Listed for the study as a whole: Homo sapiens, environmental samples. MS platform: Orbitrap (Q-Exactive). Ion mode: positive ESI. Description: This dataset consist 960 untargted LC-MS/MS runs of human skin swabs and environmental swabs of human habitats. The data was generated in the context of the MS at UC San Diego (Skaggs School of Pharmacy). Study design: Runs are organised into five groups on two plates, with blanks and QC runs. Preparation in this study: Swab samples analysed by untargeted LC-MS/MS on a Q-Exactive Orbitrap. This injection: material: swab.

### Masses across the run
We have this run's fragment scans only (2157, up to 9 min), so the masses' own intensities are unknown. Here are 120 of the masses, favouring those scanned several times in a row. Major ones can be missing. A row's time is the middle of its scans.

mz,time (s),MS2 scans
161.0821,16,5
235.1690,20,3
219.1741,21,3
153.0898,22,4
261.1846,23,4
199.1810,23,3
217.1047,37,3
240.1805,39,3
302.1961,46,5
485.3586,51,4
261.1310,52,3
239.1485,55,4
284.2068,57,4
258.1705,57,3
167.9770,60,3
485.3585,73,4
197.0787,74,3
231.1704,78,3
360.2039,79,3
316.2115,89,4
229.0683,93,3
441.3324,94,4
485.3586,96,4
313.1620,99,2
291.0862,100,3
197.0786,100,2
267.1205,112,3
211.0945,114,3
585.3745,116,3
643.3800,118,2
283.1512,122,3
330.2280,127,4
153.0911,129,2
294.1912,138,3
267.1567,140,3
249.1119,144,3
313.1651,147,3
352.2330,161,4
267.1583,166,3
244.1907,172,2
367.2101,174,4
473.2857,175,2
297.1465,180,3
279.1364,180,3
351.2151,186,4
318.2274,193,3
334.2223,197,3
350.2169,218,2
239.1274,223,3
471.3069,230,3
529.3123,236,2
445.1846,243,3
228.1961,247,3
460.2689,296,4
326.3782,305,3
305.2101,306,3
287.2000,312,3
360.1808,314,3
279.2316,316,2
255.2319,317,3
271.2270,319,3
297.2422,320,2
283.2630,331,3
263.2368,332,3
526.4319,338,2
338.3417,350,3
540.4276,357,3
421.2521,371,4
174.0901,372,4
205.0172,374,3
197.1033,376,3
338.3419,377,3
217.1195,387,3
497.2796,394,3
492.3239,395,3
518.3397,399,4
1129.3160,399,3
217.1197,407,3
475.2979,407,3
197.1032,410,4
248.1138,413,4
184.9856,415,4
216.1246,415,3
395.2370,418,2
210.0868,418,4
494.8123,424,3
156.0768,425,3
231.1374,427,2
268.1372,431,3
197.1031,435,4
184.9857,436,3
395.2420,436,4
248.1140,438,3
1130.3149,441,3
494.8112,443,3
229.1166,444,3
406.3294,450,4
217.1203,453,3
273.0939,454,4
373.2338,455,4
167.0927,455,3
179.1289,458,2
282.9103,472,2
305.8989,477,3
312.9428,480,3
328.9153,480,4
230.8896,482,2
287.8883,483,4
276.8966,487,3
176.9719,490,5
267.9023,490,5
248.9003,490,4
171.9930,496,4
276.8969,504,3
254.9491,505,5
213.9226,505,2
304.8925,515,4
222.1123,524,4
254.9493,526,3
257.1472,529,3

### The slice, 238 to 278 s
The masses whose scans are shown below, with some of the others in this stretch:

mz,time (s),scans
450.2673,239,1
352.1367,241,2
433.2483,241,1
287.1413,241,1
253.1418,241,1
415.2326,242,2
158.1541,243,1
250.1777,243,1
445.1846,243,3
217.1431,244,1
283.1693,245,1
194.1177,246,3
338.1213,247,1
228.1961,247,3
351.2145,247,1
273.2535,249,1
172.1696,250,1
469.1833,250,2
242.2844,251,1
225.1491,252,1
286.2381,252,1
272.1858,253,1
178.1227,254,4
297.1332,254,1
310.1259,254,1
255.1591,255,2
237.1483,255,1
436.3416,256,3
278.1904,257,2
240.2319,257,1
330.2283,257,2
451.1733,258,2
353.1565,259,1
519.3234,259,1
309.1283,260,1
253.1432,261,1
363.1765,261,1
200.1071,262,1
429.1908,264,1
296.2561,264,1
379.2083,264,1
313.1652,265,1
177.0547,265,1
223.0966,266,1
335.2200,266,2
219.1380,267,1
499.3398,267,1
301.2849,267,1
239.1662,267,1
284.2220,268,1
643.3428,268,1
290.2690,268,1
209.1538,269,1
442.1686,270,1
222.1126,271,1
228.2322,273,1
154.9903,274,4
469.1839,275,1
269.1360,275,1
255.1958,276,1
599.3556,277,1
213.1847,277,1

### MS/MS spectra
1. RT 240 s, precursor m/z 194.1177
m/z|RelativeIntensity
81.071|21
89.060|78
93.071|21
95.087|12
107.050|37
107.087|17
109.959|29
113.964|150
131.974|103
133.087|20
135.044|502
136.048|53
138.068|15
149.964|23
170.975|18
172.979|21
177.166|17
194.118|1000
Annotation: Composition C11H16NO2+; not identified further. Estimated probability 0.99.
Assigned peaks: m/z 107.050 C7H7O+ loss of C4H9NO; m/z 135.044 C8H7O2+ loss of C3H9N; m/z 194.118 C11H16NO2+ precursor

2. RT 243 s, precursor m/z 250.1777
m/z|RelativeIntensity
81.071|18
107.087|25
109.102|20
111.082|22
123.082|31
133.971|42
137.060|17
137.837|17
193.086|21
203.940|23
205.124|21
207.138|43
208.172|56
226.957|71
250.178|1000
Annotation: Composition C13H25NNaO2+; not identified further. Another ion of the same compound would help confirm this.

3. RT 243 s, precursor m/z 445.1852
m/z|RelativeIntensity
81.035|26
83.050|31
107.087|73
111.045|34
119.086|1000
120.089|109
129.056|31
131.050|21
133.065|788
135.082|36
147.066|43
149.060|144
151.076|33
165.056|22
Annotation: Likely formula C24H28O8 ([M+H]+, ion C24H29O8+). Estimated probability 0.75.
Assigned peaks: m/z 119.086 C9H11+; m/z 133.065 C9H9O+; m/z 147.066 C6H11O4+; m/z 149.060 C9H9O2+

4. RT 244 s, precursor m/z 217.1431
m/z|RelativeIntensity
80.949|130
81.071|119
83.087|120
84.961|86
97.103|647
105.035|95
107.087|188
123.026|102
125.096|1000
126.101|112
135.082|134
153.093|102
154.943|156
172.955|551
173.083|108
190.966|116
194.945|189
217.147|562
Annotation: Likely formula C11H20O4 ([M+H]+, ion C11H21O4+).

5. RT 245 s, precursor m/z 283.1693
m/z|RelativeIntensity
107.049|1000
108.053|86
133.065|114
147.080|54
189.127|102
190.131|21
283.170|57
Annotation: Composition C19H23O2+; not identified further. Estimated probability 1.00.
Assigned peaks: m/z 107.049 C7H7O+; m/z 133.065 C9H9O+; m/z 147.080 C10H11O+; m/z 189.127 C13H17O+ loss of C6H6O; m/z 283.170 C19H23O2+ precursor
Ranked candidates for C19H24O3 [M+H-H2O]+: Centrolobol, Oc1ccc(CCCCC(O)CCc2ccc(O)cc2)cc1: 0.10; not listed: 0.90

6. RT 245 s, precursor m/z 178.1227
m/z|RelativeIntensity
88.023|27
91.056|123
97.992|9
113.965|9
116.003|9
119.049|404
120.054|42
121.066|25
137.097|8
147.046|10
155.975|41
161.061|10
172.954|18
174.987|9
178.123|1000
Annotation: Composition C11H16NO+; not identified further. Estimated probability 1.00.
Assigned peaks: m/z 119.049 C8H7O+ loss of C3H9N; m/z 178.123 C11H16NO+ precursor

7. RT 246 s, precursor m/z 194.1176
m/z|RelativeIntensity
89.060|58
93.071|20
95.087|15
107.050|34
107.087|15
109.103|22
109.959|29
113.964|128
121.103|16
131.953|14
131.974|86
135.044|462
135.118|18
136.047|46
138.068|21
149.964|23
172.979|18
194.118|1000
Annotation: Composition C11H16NO2+; not identified further. Estimated probability 0.99.
Assigned peaks: m/z 107.050 C7H7O+ loss of C4H9NO; m/z 135.044 C8H7O2+ loss of C3H9N; m/z 194.118 C11H16NO2+ precursor

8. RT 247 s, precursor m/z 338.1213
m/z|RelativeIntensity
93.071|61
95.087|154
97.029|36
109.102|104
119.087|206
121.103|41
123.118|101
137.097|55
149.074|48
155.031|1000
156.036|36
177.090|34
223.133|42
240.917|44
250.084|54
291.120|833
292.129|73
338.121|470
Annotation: Likely formula C14H21NO7 ([M+Na]+, ion C14H21NNaO7+). Estimated probability 0.76.
Assigned peaks: m/z 109.102 C8H13+; m/z 123.118 C9H15+; m/z 137.097 C9H13O+; m/z 155.031 C5H8NaO4+; m/z 223.133 C13H19O3+; m/z 338.121 C14H21NNaO7+ precursor

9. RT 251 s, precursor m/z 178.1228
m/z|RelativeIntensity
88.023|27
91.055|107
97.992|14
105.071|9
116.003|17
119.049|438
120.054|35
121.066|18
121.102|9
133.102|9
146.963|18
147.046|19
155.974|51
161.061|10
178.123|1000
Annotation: Composition C11H16NO+; not identified further. Estimated probability 1.00.
Assigned peaks: m/z 91.055 C7H7+ loss of C4H9NO; m/z 119.049 C8H7O+ loss of C3H9N; m/z 121.066 C8H9O+ loss of C3H7N; m/z 178.123 C11H16NO+ precursor

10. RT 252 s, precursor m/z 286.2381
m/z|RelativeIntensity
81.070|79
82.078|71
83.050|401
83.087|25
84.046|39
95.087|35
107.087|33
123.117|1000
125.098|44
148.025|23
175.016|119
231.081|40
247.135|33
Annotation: Ion formula probably C16H32NO3+. Estimated probability 0.77.
Assigned peaks: m/z 81.070 C6H9+; m/z 83.050 C5H7O+; m/z 123.117 C9H15+

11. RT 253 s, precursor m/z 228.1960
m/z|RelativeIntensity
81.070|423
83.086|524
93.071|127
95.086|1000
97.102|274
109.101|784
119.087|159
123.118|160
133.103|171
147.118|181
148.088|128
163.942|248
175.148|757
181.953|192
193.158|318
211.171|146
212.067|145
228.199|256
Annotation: Composition C13H26NO2+; not identified further. Estimated probability 1.00.
Assigned peaks: m/z 81.070 C6H9+; m/z 83.086 C6H11+; m/z 93.071 C7H9+; m/z 95.086 C7H11+; m/z 97.102 C7H13+; m/z 109.101 C8H13+; m/z 119.087 C9H11+; m/z 175.148 C13H19+ loss of 2 H2O + NH3; m/z 228.199 C13H26NO2+ precursor

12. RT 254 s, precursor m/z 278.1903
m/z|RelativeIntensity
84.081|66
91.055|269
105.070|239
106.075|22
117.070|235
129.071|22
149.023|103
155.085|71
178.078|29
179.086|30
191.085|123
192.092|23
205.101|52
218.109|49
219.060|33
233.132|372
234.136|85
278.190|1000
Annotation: Composition C20H24N+; not identified further. Estimated probability 1.00. Class: Dibenzocycloheptenes.
Assigned peaks: m/z 84.081 C5H10N+; m/z 91.055 C7H7+; m/z 105.070 C8H9+; m/z 117.070 C9H9+; m/z 129.071 C10H9+; m/z 155.085 C12H11+; m/z 179.086 C14H11+ loss of C6H13N; m/z 191.085 C15H11+ loss of C5H13N; m/z 205.101 C16H13+ loss of C4H11N; m/z 218.109 C17H14+•; m/z 233.132 C18H17+ loss of C2H7N; m/z 278.190 C20H24N+ precursor

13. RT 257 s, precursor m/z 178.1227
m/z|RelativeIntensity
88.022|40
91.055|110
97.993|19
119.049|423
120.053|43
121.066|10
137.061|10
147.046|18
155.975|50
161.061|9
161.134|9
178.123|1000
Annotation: Composition C11H16NO+; not identified further. Estimated probability 1.00.
Assigned peaks: m/z 91.055 C7H7+ loss of C4H9NO; m/z 119.049 C8H7O+ loss of C3H9N; m/z 178.123 C11H16NO+ precursor

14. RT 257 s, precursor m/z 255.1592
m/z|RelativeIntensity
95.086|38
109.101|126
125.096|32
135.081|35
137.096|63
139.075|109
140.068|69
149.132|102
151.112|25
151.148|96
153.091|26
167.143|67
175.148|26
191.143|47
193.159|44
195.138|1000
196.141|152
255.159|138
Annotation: Composition C14H23O4+; not identified further. Estimated probability 0.99.
Assigned peaks: m/z 109.101 C8H13+; m/z 137.096 C9H13O+; m/z 139.075 C8H11O2+; m/z 149.132 C11H17+; m/z 151.148 C11H19+; m/z 167.143 C11H19O+ loss of C3H4O3; m/z 191.143 C13H19O+ loss of CH2O2 + H2O; m/z 193.159 C13H21O+ loss of CH2O3; m/z 195.138 C12H19O2+ loss of C2H4O2; m/z 255.159 C14H23O4+ precursor

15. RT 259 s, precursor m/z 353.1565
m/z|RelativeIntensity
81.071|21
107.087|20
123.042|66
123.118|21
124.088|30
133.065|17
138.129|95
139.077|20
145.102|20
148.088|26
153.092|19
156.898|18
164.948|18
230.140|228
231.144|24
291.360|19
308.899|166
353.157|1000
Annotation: Fragments with one fitting formula: 153.092 C9H13O2+, 145.102 C11H13+.

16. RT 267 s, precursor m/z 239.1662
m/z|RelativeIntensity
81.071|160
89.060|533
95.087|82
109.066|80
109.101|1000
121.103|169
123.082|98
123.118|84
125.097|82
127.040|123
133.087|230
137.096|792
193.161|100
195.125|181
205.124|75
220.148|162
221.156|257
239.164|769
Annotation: Composition C14H23O3+; not identified further. Estimated probability 0.92.
Assigned peaks: m/z 81.071 C6H9+; m/z 95.087 C7H11+; m/z 109.066 C7H9O+; m/z 109.101 C8H13+; m/z 123.082 C8H11O+; m/z 123.118 C9H15+; m/z 125.097 C8H13O+; m/z 127.040 C6H7O3+; m/z 137.096 C9H13O+; m/z 239.164 C14H23O3+ precursor

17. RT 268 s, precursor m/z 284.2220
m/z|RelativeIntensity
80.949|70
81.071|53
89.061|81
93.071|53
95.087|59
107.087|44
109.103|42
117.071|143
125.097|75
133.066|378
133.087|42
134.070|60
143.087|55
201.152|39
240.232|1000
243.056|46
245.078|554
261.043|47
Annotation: Ion formula probably C16H30NO3+. Another ion of the same compound would help confirm this.

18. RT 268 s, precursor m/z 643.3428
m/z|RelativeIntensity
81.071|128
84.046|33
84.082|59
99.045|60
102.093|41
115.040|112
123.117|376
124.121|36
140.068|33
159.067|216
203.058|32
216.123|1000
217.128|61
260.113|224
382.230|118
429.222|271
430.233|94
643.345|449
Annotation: Fragments with one fitting formula: 159.067 C8H7N4+, 123.117 C9H15+.

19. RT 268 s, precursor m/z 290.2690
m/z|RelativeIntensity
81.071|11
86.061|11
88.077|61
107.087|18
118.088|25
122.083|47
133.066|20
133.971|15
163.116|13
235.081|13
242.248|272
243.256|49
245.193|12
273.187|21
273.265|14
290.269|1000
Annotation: Ion formula probably C16H36NO3+. A better scan would help confirm this. Estimated probability 0.82.
Assigned peaks: m/z 107.087 C8H11+; m/z 242.248 C15H32NO+ loss of CH4O2; m/z 290.269 C16H36NO3+ precursor

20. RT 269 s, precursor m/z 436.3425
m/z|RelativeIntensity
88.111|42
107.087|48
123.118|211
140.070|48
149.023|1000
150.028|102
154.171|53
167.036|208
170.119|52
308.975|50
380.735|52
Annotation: Composition C26H46NO4+; not identified further. Estimated probability 0.90. Class: Benzene and substituted derivatives. A better scan would help confirm this.
Assigned peaks: m/z 149.023 C8H5O3+; m/z 170.119 C9H16NO2+
Ranked candidates for C26H42O4 [M+NH4]+: Dinonyl phthalate, CCCCCCCCCOC(=O)c1ccccc1C(=O)OCCCCCCCCC: 0.10; 2-octadecoxycarbonylbenzoic acid, CCCCCCCCCCCCCCCCCCOC(=O)c1ccccc1C(=O)O: 0.06; bis(2-ethylheptyl) benzene-1,2-dicarboxylate, CCCCCC(CC)COC(=O)c1ccccc1C(=O)OCC(CC)CCCCC: 0.05; Octyl decyl phthalate, CCCCCCCCCCOC(=O)c1ccccc1C(=O)OCCCCCCCC: 0.04; 2-(16-methylheptadecan-7-yloxycarbonyl)benzoic acid, CCCCCCC(CCCCCCCCC(C)C)OC(=O)c1ccccc1C(=O)O: 0.04; not listed: 0.71

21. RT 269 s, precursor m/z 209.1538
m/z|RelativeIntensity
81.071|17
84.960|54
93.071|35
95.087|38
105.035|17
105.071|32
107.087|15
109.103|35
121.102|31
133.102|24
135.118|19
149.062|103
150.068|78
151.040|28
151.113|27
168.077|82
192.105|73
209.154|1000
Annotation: Composition C13H21O2+; not identified further. A better scan would help confirm this.

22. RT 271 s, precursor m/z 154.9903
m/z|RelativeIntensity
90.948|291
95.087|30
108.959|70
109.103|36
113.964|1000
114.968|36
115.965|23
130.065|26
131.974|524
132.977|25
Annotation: Reads as inorganic or metal-containing ion. Estimated probability 0.80.

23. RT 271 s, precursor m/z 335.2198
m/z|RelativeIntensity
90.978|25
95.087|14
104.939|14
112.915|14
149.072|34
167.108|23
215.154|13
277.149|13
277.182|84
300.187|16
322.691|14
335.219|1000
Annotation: Ion formula probably C18H32NaO4+. A better scan would help confirm this.

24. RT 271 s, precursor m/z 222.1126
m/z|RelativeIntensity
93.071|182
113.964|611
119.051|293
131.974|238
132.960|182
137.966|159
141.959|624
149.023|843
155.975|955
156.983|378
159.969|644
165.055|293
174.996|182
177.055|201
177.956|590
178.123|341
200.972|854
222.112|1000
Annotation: Composition C12H16NO3+; not identified further. A better scan would help confirm this. Some main peaks are unassigned, so the spectrum may be mixed.

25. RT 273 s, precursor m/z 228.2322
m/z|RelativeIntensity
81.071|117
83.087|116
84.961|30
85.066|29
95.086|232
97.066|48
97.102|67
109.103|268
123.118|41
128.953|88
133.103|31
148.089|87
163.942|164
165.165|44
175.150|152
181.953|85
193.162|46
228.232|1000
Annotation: Ion formula probably C14H30NO+.

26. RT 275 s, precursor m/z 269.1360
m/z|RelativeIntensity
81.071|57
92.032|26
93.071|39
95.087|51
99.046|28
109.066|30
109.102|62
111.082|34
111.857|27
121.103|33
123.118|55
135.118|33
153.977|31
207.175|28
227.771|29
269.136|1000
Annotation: Composition C12H22NaO5+; not identified further. Another ion of the same compound would help confirm this.

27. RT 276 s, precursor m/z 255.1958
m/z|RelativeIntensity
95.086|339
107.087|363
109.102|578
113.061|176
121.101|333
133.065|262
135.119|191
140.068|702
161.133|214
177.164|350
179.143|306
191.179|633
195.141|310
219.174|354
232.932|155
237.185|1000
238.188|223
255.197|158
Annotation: Likely formula C15H26O3 ([M+H]+, ion C15H27O3+). Estimated probability 0.96.
Assigned peaks: m/z 95.086 C7H11+; m/z 109.102 C8H13+; m/z 121.101 C9H13+; m/z 133.065 C9H9O+; m/z 161.133 C12H17+; m/z 177.164 C13H21+ loss of C2H6O3; m/z 179.143 C12H19O+ loss of C3H8O2; m/z 191.179 C14H23+ loss of CH2O2 + H2O; m/z 219.174 C15H23O+ loss of 2 H2O; m/z 237.185 C15H25O2+ loss of H2O; m/z 255.197 C15H27O3+ precursor

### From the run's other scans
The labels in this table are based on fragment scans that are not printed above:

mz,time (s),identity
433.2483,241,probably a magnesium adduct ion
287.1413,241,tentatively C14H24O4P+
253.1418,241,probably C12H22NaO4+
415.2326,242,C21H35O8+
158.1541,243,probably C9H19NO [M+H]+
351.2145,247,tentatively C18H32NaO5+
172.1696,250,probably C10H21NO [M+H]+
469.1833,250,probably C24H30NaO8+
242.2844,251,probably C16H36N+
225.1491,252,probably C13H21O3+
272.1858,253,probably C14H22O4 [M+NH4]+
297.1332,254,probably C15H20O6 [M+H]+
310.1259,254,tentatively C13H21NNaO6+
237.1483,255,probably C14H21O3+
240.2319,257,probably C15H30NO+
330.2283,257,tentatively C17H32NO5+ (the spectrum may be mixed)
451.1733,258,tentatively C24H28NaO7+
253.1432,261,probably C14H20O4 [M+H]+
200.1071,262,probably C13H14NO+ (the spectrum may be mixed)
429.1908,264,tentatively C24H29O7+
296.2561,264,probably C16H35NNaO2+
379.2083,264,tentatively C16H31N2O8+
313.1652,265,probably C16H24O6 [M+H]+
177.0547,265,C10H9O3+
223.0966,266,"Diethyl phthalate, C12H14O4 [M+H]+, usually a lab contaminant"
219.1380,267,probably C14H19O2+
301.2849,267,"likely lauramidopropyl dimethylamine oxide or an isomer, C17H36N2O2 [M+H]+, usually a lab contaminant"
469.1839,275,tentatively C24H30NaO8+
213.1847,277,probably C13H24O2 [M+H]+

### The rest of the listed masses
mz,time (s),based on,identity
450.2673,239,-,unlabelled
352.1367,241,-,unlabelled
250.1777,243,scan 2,probably C13H25NNaO2+
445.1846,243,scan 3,probably C24H28O8 [M+H]+
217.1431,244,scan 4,probably C11H20O4 [M+H]+
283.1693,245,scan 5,C19H23O2+
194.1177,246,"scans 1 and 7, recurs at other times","C11H16NO2+ (perhaps background, or a peak's tail)"
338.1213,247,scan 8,probably C14H21NO7 [M+Na]+
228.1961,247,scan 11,C13H26NO2+
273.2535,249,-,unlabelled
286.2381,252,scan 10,tentatively C16H32NO3+
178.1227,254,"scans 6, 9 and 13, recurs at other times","C11H16NO+ (perhaps background, or a peak's tail)"
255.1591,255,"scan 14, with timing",probably [M+H]+ of the molecule that gives 272.1858 (C14H22O4)
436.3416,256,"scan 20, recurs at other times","probably C26H46NO4+ (perhaps background, or a peak's tail)"
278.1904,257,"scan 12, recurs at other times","C20H24N+ (perhaps background, or a peak's tail)"
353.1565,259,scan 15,unlabelled
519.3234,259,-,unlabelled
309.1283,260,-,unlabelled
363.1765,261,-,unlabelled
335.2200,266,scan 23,tentatively C18H32NaO4+
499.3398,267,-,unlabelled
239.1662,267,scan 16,C14H23O3+
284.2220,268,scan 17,tentatively C16H30NO3+
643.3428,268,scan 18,unlabelled
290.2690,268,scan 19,tentatively C16H36NO3+
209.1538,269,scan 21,probably C13H21O2+
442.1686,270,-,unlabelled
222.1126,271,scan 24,probably C12H16NO3+ (the spectrum may be mixed)
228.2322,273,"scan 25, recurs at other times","tentatively C14H30NO+ (perhaps background, or a peak's tail)"
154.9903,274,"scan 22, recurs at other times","probably an inorganic or metal-containing ion (perhaps background, or a peak's tail)"
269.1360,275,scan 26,probably C12H22NaO5+
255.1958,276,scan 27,probably C15H26O3 [M+H]+
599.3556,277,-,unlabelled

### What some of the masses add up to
- At 253 s, 2 masses probably come from one molecule, C14H22O4: 272.1858 [M+NH4]+ and 255.1591 [M+H]+.